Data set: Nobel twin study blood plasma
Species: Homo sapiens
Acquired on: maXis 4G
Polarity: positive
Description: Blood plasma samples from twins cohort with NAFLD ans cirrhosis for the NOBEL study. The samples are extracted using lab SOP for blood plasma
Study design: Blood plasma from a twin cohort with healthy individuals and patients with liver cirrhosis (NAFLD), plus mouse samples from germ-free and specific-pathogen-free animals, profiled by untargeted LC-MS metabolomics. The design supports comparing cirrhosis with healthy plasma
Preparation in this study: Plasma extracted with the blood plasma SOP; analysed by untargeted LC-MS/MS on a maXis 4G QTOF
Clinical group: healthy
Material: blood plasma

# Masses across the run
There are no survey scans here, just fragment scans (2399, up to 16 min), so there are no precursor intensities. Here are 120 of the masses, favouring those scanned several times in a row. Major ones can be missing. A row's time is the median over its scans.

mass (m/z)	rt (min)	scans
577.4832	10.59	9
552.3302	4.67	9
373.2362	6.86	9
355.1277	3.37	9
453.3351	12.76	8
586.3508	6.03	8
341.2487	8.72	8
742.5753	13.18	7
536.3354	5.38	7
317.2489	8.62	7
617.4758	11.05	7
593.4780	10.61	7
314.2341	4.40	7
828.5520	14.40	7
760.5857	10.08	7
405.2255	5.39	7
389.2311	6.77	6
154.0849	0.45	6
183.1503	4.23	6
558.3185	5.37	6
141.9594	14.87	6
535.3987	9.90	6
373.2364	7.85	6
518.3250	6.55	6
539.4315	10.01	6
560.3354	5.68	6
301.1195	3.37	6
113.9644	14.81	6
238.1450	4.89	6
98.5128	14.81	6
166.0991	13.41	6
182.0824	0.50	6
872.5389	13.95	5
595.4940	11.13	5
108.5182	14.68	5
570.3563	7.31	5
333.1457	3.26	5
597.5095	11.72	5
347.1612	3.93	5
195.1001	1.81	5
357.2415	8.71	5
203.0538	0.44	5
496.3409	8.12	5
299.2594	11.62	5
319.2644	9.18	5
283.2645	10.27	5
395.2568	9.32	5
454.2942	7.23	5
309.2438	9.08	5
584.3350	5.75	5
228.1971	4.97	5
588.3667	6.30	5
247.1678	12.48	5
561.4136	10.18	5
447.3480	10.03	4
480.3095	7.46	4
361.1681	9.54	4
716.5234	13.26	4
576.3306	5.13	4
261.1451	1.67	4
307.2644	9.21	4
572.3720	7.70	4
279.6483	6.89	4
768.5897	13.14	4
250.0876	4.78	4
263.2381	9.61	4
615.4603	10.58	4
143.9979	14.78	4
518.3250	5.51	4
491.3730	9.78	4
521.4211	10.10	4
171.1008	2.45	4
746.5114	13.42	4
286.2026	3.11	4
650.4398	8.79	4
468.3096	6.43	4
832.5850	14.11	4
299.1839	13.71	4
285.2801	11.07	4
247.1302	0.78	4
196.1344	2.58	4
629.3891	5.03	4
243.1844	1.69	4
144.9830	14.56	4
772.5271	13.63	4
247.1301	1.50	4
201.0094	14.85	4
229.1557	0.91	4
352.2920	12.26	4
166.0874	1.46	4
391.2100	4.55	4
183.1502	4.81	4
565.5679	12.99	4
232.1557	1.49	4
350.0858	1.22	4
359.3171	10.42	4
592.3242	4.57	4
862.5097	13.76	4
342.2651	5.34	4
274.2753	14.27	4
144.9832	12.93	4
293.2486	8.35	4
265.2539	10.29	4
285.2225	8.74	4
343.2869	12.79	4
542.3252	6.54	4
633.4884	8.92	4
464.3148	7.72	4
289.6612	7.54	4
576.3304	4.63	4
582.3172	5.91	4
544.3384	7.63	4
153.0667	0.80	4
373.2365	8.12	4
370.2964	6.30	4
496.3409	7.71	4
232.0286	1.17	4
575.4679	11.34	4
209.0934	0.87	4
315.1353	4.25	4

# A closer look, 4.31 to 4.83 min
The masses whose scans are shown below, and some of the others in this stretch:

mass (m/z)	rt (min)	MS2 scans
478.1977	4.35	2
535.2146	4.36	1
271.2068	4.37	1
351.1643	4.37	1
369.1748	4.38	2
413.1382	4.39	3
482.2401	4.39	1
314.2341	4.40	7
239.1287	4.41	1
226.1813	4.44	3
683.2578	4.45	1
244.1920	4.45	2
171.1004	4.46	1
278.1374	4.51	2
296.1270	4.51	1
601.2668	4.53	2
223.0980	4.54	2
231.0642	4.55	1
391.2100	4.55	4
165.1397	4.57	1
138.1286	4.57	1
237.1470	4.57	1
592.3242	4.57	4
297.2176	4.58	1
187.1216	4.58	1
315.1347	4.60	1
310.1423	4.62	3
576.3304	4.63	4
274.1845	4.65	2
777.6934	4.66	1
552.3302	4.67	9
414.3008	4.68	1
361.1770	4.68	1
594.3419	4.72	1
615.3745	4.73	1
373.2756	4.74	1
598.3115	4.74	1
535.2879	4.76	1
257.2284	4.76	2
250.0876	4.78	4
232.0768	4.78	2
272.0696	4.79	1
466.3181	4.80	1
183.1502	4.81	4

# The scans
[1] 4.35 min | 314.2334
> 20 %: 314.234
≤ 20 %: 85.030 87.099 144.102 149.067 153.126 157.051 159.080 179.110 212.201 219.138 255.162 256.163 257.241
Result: CAR 10:1, C17H31NO4, [M+H]+; acylcarnitine by its class-specific fragments.
Peaks: 314.234 precursor; 255.162 C14H23O4+; 219.138 C14H19O2+; 212.201 C13H26NO+; 159.080 C11H11O+; 157.051 C7H9O4+; 144.102 C7H14NO2+; 85.030 C4H5O2+

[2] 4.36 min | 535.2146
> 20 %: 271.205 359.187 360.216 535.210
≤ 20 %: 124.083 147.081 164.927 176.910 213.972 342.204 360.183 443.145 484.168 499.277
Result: Best ion formula, uncertain: C26H40KO7S+. Another ion of the same compound would help confirm this. (p = 0.77).
Peaks: 535.210 precursor; 484.168 C25H33KO5S+•; 164.927 CH2KO5S+; 147.081 C10H11O+

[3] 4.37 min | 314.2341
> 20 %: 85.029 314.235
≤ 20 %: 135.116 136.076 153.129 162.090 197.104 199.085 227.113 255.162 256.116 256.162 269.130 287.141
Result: The ion is C17H32NO4+. (p = 0.98). Class: Fatty Acyls.
Peaks: 314.235 precursor; 255.162 C14H23O4+; 153.129 C10H17O+; 136.076 C8H10NO+; 135.116 C10H15+; 85.029 C4H5O2+

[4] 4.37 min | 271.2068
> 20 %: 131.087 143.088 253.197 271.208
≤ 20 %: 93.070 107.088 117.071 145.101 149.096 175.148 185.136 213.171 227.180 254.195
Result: The ion is C19H27O+. May be an in-source fragment.

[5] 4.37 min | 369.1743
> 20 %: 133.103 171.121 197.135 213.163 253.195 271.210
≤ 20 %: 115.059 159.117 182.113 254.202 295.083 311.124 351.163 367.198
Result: The ion is C19H29O5S+. Some main peaks are unassigned, so the spectrum may be mixed.

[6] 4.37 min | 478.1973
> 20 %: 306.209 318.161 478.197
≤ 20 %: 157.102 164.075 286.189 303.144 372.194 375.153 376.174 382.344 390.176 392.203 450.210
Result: Small ions: 157.102 C12H13+.

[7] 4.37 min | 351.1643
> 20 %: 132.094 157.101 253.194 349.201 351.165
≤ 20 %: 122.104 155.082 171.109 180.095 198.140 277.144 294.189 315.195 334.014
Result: Best ion formula, uncertain: C19H27O4S+.

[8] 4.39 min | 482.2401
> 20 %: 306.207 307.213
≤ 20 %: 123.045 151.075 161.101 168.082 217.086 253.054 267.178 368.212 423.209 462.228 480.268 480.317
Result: Losses from the precursor: C6H8O6 to 306.207.

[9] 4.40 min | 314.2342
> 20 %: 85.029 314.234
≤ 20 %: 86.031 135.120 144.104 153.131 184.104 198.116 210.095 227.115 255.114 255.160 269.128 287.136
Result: CAR 10:1, C17H31NO4, [M+H]+; acylcarnitine by its class-specific fragments. Double-bond position and branching are not determined.
Peaks: 314.234 precursor; 255.160 C14H23O4+; 144.104 C7H14NO2+; 85.029 C4H5O2+

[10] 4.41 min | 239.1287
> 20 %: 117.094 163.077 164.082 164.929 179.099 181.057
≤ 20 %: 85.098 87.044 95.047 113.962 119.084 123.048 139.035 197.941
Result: Best ion formula, uncertain: C13H19O4+. This spectrum alone may not be enough to confirm it. Some main peaks are unassigned, so the spectrum may be mixed.

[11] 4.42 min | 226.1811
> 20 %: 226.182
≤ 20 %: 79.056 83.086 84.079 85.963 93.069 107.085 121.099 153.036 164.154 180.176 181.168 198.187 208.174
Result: Best ion formula, uncertain: C13H24NO2+.

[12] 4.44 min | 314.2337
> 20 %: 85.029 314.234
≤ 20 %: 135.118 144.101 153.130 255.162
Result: Level 3: CAR 10:1 | C17H31NO4 | [M+H]+. Double-bond position and branching are not determined.
Peaks: 314.234 precursor; 255.162 C14H23O4+; 85.029 C4H5O2+

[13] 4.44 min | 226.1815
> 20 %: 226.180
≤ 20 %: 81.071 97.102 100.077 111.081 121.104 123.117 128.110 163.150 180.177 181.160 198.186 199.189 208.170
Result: The ion is C13H24NO2+. (p = 0.98).
Peaks: 226.180 precursor; 208.170 C13H22NO+; 198.186 C12H24NO+; 181.160 C12H21O+; 180.177 C12H22N+; 163.150 C12H19+; 123.117 C9H15+; 111.081 C7H11O+; 100.077 C5H10NO+; 97.102 C7H13+; 81.071 C6H9+

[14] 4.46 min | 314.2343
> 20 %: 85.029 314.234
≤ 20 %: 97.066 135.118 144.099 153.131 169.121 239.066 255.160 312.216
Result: The ion is C17H32NO4+. (p = 1.00). Class: Fatty Acyls.
Peaks: 314.234 precursor; 255.160 C14H23O4+; 135.118 C10H15+; 97.066 C6H9O+; 85.029 C4H5O2+

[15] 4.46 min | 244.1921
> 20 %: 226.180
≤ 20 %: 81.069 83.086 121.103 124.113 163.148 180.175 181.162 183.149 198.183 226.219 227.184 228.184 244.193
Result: C13H26NO3+; most likely C13H25NO3 as [M+H]+. No structure assigned. (p = 0.91).
Peaks: 244.193 precursor; 226.180 C13H24NO2+; 180.175 C12H22N+; 163.148 C12H19+; 124.113 C8H14N+; 121.103 C9H13+; 83.086 C6H11+

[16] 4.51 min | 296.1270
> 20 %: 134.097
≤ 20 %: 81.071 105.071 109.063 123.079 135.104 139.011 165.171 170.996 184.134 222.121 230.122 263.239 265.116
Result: [M+H]+ of C16H16F3NO; best candidate, uncertain: Norfluoxetine, NCCC(Oc1ccc(C(F)(F)F)cc1)c1ccccc1. (p = 0.58).
Peaks: 135.104 C9H13N+•; 81.071 C6H9+
Possible structures for C16H16F3NO [M+H]+ (probability): Norfluoxetine, NCCC(Oc1ccc(C(F)(F)F)cc1)c1ccccc1, p=0.58; not listed, p=0.42

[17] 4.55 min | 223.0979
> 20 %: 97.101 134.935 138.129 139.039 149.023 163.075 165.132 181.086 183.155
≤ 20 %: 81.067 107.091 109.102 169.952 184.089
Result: Best ion formula, uncertain: C12H15O4+.

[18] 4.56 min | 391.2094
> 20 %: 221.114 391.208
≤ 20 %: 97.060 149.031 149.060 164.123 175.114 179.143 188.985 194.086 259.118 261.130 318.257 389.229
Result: Best ion formula, uncertain: C20H32NaO6+.

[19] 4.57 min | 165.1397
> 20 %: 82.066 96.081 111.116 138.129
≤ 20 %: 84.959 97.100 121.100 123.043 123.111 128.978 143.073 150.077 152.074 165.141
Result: C10H17N2+; most likely C10H16N2 as [M+H]+. No structure assigned. A better scan would help confirm this. (p = 0.78).
Peaks: 165.141 precursor; 138.129 C9H16N+; 96.081 C6H10N+; 82.066 C5H8N+

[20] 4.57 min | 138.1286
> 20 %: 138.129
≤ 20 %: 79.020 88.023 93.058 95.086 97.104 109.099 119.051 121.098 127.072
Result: Best ion formula, uncertain: C9H16N+.

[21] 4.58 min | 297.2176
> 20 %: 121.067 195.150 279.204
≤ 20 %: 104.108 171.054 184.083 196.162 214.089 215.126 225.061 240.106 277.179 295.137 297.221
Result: Best ion formula, uncertain: C16H29N2O3+. A better scan would help confirm this.

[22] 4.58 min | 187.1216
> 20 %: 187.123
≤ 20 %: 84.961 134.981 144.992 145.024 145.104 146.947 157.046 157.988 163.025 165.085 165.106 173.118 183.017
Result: Appears at about the same time as scan 19, and together they fit one molecule, C10H16N2, as [M+H]+ there and [M+Na]+ here. The ion is then C10H16N2Na+.

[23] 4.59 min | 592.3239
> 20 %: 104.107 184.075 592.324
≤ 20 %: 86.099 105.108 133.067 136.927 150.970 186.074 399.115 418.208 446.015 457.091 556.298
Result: C28H51NO10P+; most likely C28H50NO10P as [M+H]+. No structure assigned. (p = 0.79). Class: Fatty Acyls.
Peaks: 592.324 precursor; 133.067 C9H9O+; 104.107 C5H14NO+

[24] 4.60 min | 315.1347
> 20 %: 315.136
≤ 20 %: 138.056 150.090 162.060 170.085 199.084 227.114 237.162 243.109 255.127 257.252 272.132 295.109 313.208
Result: Best ion formula, uncertain: C17H19N2O4+. A better scan would help confirm this.

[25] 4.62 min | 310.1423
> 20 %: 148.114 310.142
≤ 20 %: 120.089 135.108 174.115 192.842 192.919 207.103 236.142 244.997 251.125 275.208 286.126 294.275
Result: [M+H]+ of C17H18F3NO; best candidate, uncertain: Fluoxetine, CNCCC(Oc1ccc(C(F)(F)F)cc1)c1ccccc1.

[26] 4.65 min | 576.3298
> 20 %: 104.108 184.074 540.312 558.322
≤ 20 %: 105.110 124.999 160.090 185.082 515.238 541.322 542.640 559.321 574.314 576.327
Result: A weak lead: LPC 20:4;O2, C28H50NO9P, [M+H]+. (p = 0.66).
Peaks: 576.327 precursor; 558.322 C28H49NO8P+; 541.322 C28H48NO7P+•; 540.312 C28H47NO7P+; 185.082 C9H13O4+; 184.074 C5H15NO4P+; 104.108 C5H14NO+

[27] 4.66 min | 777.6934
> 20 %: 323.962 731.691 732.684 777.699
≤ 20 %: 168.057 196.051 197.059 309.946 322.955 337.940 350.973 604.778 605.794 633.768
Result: Best ion formula, uncertain: C49H93O6+. A better scan would help confirm this.

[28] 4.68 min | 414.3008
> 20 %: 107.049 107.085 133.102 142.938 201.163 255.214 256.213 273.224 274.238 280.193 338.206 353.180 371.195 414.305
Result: Best ion formula, uncertain: C26H40NO3+. Some main peaks are unassigned, so the spectrum may be mixed.

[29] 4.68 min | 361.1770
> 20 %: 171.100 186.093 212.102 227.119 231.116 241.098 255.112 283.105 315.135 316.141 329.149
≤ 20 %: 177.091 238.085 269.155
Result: Best ion formula, uncertain: C19H25N2O5+. (p = 0.63).
Peaks: 329.149 C18H21N2O4+; 316.141 C17H20N2O4+•; 315.135 C17H19N2O4+; 269.155 C18H21O2+; 255.112 C12H17NO5+•; 241.098 C14H13N2O2+; 238.085 C12H14O5+•; 227.119 C14H15N2O+; 186.093 C12H12NO+; 177.091 C11H13O2+

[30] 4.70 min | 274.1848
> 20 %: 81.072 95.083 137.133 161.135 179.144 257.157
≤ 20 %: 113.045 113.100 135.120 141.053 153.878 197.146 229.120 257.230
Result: Best ion formula, uncertain: C14H28NO2S+. (p = 0.74).
Peaks: 257.157 C14H25O2S+; 179.144 C12H19O+; 137.133 C10H17+

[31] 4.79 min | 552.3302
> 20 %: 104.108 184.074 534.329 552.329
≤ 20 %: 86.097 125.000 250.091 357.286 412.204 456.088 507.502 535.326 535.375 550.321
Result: The ion is C26H51NO9P+. (p = 0.96).
Peaks: 552.329 precursor; 184.074 C5H15NO4P+; 125.000 C2H6O4P+; 104.108 C5H14NO+; 86.097 C5H12N+

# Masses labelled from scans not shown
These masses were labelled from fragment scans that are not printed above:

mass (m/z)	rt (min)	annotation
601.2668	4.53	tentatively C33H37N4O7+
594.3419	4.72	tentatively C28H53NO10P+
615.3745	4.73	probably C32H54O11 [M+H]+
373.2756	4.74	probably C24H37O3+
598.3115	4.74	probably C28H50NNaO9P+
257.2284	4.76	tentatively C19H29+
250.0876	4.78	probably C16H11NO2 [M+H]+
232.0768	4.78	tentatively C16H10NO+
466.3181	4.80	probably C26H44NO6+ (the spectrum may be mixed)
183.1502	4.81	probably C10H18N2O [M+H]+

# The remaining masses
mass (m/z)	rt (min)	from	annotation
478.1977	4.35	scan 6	no label
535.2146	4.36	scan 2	tentatively C26H40KO7S+
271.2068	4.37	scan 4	probably C19H27O+
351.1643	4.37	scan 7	tentatively C19H27O4S+
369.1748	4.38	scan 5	probably C19H29O5S+ (the spectrum may be mixed)
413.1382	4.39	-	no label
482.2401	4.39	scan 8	no label
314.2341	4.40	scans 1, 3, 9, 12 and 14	CAR 10:1, C17H31NO4 [M+H]+
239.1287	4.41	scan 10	tentatively C13H19O4+ (the spectrum may be mixed)
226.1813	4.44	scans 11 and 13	tentatively C13H24NO2+
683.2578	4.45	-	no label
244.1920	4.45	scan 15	probably C13H25NO3 [M+H]+
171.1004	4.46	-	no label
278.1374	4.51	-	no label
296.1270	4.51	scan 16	tentatively Norfluoxetine, C16H16F3NO [M+H]+
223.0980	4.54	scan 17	tentatively C12H15O4+
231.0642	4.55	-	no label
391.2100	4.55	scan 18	tentatively C20H32NaO6+
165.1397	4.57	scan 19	probably C10H16N2 [M+H]+
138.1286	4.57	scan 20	tentatively C9H16N+
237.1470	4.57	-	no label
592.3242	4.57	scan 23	probably C28H50NO10P [M+H]+
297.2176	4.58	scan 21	tentatively C16H29N2O3+
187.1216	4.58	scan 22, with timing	probably [M+Na]+ of the molecule that gives 165.1397 (C10H16N2)
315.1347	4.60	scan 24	tentatively C17H19N2O4+
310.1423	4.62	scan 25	tentatively Fluoxetine, C17H18F3NO [M+H]+
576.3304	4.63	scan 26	tentatively LPC 20:4;O2, C28H50NO9P [M+H]+
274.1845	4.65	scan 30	tentatively C14H28NO2S+
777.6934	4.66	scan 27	tentatively C49H93O6+
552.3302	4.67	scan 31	C26H51NO9P+
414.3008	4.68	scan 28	tentatively C26H40NO3+ (the spectrum may be mixed)
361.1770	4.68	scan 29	tentatively C19H25N2O5+
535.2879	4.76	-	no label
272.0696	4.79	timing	probably [M+Na]+ of the molecule that gives 250.0876 (C16H11NO2)

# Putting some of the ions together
- At 4.57 min, 2 masses probably come from one molecule, C10H16N2: 165.1397 [M+H]+ and 187.1216 [M+Na]+.
- At 4.78 min, 2 masses probably come from one molecule, C16H11NO2: 250.0876 [M+H]+ and 272.0696 [M+Na]+.